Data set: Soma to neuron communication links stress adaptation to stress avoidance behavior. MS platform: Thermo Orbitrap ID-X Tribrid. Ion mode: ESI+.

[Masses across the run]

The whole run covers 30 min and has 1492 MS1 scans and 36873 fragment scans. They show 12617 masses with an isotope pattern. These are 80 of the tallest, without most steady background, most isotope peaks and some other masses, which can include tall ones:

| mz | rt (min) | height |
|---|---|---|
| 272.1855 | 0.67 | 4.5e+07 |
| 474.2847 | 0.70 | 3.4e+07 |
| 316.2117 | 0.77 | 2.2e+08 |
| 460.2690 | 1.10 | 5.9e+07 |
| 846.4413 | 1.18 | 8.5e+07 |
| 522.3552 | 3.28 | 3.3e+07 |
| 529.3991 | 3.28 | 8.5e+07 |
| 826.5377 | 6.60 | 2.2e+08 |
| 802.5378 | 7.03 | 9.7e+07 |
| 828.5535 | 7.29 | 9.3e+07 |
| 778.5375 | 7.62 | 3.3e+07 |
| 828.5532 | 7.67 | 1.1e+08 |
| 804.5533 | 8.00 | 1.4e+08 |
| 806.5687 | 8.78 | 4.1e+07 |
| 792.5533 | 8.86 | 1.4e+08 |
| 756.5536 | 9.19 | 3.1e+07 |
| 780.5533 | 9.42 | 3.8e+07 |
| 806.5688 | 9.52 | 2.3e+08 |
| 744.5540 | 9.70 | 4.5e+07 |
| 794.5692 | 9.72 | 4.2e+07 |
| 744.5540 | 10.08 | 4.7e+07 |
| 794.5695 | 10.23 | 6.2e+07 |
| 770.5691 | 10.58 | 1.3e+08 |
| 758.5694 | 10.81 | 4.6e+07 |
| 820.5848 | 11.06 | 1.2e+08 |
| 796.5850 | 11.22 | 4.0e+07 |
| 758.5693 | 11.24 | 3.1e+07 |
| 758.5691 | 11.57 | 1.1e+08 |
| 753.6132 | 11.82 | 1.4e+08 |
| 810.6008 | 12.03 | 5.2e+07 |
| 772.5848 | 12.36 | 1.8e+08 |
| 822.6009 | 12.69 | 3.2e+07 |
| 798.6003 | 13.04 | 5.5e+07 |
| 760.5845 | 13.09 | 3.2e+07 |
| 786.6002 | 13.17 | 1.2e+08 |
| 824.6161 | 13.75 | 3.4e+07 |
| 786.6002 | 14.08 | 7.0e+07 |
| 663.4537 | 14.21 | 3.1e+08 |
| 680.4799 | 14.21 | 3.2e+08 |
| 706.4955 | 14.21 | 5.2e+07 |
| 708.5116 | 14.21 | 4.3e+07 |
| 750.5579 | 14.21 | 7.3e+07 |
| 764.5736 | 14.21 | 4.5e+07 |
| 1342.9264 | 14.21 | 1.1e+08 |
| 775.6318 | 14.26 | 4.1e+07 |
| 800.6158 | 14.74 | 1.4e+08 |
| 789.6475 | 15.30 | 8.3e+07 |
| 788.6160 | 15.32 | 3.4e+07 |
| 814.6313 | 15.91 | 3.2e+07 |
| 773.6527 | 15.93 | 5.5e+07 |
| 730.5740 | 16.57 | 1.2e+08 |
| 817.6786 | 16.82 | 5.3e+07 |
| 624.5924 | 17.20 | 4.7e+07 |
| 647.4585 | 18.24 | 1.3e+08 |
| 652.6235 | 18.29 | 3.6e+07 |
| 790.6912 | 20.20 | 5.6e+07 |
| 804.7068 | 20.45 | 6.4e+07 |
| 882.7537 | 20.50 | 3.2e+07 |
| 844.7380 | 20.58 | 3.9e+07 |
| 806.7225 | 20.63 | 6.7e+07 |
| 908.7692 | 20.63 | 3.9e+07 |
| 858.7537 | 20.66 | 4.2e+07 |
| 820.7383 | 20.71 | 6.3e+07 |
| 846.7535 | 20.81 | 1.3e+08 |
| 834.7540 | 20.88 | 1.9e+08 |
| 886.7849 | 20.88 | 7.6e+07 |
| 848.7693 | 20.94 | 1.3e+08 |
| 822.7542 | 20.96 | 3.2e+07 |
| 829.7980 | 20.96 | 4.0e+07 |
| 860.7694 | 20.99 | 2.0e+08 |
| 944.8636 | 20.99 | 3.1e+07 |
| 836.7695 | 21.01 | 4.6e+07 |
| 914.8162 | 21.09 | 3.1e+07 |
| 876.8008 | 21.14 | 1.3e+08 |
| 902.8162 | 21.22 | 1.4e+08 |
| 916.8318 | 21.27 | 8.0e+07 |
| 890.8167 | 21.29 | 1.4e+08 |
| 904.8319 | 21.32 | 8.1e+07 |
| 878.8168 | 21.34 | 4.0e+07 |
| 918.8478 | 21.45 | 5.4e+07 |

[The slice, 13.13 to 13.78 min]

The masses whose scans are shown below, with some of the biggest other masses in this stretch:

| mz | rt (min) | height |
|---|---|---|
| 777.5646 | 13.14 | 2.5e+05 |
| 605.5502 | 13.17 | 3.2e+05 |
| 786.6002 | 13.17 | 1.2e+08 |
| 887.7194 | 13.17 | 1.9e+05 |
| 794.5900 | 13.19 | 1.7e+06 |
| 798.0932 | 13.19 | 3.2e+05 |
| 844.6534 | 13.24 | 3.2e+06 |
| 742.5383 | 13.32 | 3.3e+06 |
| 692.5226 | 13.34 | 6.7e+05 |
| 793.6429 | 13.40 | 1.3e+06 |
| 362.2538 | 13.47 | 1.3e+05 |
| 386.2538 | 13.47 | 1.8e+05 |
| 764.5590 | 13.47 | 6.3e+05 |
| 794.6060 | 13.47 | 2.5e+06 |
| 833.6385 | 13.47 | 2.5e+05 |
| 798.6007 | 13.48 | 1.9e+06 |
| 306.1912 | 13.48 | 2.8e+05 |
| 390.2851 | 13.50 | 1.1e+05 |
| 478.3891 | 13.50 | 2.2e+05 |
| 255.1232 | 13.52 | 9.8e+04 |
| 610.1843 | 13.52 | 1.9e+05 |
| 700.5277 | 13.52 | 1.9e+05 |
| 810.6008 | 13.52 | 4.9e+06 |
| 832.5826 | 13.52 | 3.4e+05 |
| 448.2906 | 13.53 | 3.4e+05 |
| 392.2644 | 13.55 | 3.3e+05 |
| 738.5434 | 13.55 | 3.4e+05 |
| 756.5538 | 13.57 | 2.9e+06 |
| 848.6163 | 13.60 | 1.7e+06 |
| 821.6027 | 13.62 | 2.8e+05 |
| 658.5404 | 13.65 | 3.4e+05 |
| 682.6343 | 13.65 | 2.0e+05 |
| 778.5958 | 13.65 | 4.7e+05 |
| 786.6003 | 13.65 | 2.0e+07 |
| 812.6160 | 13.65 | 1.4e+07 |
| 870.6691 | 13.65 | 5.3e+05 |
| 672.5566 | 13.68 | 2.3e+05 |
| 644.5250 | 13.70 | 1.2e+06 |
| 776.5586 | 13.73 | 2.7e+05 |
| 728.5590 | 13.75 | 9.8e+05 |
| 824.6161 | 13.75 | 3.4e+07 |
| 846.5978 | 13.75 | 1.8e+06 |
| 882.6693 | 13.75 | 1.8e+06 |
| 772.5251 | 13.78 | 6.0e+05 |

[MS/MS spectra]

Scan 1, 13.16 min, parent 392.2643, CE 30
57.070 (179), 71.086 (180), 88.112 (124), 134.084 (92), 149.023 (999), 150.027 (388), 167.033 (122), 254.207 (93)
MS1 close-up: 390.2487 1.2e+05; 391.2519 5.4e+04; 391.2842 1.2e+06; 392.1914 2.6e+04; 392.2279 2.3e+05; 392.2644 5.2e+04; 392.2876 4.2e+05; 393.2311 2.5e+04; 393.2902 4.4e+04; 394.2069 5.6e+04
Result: Ion formula probably C19H38NO7+. The call may need more than this one scan. Confidence 0.72. The spectrum may be mixed.
Peak formulas, by exact mass: 57.070 C4H9+; 71.086 C5H11+; 149.023 C8H5O3+; 167.033 C8H7O4+

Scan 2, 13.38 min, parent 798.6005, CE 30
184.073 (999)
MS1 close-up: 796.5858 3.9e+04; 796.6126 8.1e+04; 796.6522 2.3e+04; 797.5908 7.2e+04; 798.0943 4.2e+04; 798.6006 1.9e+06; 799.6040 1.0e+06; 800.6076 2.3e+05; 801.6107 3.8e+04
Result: Ion formula probably C45H85NO8P+.
Peak formulas, by exact mass: 184.073 C5H15NO4P+

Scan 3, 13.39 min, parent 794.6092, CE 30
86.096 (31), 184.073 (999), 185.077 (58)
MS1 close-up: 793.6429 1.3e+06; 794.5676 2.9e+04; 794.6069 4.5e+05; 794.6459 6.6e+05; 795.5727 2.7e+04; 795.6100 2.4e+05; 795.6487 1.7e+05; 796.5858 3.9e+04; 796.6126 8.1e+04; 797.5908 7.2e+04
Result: Likely formula C46H84NO7P ([M+H]+, ion C46H85NO7P+). Confidence 0.96.
Peak formulas, by exact mass: 184.073 C5H15NO4P+

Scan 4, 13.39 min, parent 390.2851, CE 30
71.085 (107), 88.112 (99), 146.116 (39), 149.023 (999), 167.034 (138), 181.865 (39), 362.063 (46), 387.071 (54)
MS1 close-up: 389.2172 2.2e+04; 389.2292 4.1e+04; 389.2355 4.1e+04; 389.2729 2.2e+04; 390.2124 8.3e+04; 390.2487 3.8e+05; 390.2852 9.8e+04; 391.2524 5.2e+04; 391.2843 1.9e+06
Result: Ion formula C20H40NO6+; adduct and structure open. Another ion of the same compound would help confirm this. Confidence 0.90.
Peak formulas, by exact mass: 71.085 C5H11+; 88.112 C5H14N+; 149.023 C8H5O3+; 167.034 C8H7O4+

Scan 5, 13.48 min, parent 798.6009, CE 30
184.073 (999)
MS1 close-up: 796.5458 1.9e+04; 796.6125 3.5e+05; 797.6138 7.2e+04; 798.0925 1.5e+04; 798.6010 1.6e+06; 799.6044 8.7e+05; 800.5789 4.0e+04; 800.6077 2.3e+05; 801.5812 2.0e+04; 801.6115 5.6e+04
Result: Ion formula probably C45H85NO8P+.
Peak formulas, by exact mass: 184.073 C5H15NO4P+

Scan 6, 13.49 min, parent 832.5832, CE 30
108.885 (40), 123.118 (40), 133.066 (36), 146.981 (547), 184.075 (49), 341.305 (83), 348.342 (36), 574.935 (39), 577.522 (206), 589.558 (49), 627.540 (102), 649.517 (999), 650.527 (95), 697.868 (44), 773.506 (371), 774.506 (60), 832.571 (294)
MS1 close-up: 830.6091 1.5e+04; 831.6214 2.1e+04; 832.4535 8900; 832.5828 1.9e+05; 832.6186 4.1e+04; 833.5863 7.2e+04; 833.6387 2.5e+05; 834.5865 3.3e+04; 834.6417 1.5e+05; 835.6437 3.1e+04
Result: Ion formula C46H84NNaO8P+; adduct and structure open. Confidence 0.91.
Peak formulas, by exact mass: 146.981 C2H5NaO4P+; 184.075 C12H10NO+; 341.305 C21H41O3+; 577.522 C40H67NO+•; 773.506 C43H75NaO8P+ loss of C3H9N

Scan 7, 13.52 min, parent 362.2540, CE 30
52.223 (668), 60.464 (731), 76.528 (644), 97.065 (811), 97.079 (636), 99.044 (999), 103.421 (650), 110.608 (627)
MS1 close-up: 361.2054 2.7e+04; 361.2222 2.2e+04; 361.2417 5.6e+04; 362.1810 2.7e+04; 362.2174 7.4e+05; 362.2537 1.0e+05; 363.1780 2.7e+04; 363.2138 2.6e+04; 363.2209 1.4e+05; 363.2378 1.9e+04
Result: Ion formula probably C18H36NO6+. A better scan would help confirm this. Some main peaks are unassigned, so the spectrum may be mixed. The spectrum may be mixed.

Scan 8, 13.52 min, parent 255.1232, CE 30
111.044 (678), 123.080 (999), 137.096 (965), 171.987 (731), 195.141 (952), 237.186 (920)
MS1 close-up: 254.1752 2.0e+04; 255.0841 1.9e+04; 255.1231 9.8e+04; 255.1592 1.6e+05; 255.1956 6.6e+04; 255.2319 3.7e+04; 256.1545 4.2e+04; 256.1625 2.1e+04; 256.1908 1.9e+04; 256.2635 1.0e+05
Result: Ion formula probably C13H19O5+. A better scan would help confirm this. Confidence 0.84. The spectrum may be mixed.
Peak formulas, by exact mass: 111.044 C6H7O2+; 123.080 C8H11O+; 137.096 C9H13O+

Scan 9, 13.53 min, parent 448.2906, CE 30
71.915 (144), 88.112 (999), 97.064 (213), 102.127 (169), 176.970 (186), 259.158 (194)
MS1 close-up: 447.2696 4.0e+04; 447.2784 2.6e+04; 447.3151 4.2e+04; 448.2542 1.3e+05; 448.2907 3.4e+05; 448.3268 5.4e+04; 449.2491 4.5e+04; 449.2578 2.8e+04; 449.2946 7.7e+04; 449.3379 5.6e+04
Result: Fragments with one fitting formula: 97.064 C6H9O+, 88.112 C5H14N+. Candidate ion formulas, none certain: C22H42NO8+, score 0.45.

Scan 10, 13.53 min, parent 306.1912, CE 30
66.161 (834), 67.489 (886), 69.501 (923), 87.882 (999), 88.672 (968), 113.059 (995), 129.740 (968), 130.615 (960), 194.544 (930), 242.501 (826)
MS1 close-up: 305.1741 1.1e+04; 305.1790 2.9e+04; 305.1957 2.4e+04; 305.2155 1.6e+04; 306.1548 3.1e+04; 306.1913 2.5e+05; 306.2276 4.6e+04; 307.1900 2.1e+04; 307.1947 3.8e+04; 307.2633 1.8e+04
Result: Ion formula probably C14H28NO6+. A better scan would help confirm this. Some main peaks are unassigned, so the spectrum may be mixed.

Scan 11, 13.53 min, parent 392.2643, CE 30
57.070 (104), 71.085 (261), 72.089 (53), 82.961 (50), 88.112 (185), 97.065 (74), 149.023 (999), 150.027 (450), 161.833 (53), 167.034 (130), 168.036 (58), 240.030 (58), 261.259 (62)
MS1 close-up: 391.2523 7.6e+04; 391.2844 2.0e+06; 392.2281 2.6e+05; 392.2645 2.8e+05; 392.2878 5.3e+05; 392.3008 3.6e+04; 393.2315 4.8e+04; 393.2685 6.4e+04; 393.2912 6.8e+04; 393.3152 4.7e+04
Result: Ion formula probably C19H38NO7+. Another ion of the same compound would help confirm this. Confidence 0.75. The spectrum may be mixed.
Peak formulas, by exact mass: 57.070 C4H9+; 71.085 C5H11+; 88.112 C5H14N+; 97.065 C6H9O+; 149.023 C8H5O3+; 167.034 C8H7O4+

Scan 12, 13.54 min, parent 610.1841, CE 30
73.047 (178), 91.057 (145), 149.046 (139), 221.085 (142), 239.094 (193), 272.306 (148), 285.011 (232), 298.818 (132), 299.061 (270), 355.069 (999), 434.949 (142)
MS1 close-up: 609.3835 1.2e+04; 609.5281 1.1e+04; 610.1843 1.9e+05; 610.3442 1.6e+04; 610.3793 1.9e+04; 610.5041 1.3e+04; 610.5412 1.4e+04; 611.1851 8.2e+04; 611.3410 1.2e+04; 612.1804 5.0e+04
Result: Likely siloxane background ion. A better scan would help confirm this. Confidence 0.93.

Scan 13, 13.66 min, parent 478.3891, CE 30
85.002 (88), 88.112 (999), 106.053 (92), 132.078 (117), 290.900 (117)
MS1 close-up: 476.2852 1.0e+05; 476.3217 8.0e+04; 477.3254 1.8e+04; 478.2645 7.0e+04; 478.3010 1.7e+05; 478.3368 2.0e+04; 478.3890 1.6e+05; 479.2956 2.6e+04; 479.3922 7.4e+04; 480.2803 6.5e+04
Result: Ion formula probably C29H52NO4+. Confidence 0.52. The spectrum may be mixed.
Peak formulas, by exact mass: 88.112 C5H14N+

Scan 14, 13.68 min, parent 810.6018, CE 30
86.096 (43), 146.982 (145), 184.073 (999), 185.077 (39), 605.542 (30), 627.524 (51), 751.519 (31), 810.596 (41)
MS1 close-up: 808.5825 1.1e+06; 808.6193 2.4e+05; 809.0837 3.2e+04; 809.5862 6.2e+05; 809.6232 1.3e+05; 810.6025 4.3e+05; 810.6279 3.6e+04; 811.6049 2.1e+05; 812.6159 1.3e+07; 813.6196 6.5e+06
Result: Likely formula C46H84NO8P ([M+H]+, ion C46H85NO8P+). Confidence 0.89.
Peak formulas, by exact mass: 86.096 C5H12N+; 184.073 C5H15NO4P+; 810.596 precursor

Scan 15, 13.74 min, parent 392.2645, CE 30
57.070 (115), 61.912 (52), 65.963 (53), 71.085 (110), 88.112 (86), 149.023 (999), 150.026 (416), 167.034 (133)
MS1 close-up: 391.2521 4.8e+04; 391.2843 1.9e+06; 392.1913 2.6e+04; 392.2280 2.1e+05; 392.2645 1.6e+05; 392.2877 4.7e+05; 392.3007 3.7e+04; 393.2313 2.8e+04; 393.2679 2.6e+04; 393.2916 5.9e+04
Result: Fragments with one fitting formula: 88.112 C5H14N+, 71.085 C5H11+, 57.070 C4H9+. The spectrum may be mixed.

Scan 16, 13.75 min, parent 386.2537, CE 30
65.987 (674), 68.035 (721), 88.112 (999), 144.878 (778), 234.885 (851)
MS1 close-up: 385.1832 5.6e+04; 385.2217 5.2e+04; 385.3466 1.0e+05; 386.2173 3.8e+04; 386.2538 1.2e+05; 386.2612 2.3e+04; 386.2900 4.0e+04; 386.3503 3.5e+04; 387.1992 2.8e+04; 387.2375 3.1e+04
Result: Ion formula probably C20H36NO6+. Some main peaks are unassigned, so the spectrum may be mixed. The spectrum may be mixed.

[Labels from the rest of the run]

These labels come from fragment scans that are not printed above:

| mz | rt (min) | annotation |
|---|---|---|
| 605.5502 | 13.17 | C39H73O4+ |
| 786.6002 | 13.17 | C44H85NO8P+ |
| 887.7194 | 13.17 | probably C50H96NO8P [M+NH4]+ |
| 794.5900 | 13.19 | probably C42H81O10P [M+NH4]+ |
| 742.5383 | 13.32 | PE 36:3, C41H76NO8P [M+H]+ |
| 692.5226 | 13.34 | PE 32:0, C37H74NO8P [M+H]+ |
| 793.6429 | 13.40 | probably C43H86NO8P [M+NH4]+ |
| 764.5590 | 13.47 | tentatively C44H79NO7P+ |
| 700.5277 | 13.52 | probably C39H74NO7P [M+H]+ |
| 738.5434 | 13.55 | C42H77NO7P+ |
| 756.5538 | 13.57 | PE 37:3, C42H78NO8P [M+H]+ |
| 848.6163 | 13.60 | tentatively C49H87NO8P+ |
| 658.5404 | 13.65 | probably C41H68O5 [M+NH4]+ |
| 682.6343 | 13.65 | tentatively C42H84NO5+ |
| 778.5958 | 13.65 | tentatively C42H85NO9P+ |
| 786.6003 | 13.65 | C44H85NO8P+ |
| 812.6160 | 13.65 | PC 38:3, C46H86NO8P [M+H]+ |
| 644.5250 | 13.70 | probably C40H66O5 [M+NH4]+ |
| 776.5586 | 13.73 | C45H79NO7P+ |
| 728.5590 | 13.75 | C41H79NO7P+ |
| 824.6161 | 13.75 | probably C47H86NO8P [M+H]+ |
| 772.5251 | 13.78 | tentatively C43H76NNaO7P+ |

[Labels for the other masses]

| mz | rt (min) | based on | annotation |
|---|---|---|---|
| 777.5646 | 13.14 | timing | probably [M+H]+ of the molecule that gives 794.5900 (C42H81O10P) |
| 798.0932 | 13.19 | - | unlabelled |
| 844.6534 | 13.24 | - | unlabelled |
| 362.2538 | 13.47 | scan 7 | tentatively C18H36NO6+ (the spectrum may be mixed) |
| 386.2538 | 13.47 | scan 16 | tentatively C20H36NO6+ (the spectrum may be mixed) |
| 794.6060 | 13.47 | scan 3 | probably C46H84NO7P [M+H]+ |
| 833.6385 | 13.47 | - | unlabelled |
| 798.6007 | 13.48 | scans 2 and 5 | tentatively C45H85NO8P+ |
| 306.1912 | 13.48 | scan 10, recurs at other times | tentatively C14H28NO6+ (the spectrum may be mixed) (perhaps background, or a peak's tail) |
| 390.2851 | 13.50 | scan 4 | probably C20H40NO6+ |
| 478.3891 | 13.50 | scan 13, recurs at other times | tentatively C29H52NO4+ (the spectrum may be mixed) (perhaps background, or a peak's tail) |
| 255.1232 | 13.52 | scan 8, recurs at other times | tentatively C13H19O5+ (the spectrum may be mixed) (perhaps background, or a peak's tail) |
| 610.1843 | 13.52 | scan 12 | probably a siloxane background ion |
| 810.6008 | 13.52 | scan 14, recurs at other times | probably C46H84NO8P [M+H]+ (perhaps background, or a peak's tail) |
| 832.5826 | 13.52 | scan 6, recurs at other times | C46H84NNaO8P+ (perhaps background, or a peak's tail) |
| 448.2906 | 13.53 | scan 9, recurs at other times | unlabelled (perhaps background, or a peak's tail) |
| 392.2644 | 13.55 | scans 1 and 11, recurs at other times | tentatively C19H38NO7+ (the spectrum may be mixed) (perhaps background, or a peak's tail) |
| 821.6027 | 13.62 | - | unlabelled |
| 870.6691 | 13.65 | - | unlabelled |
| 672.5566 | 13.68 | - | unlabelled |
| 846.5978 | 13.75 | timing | probably [M+Na]+ of the molecule that gives 824.6161 (C47H86NO8P) |
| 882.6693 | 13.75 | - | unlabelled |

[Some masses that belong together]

- At 13.19 min, 2 masses probably come from one molecule, C42H81O10P: 794.5900 [M+NH4]+ and 777.5646 [M+H]+.
- At 13.75 min, 2 masses probably come from one molecule, C47H86NO8P: 824.6161 [M+H]+ and 846.5978 [M+Na]+.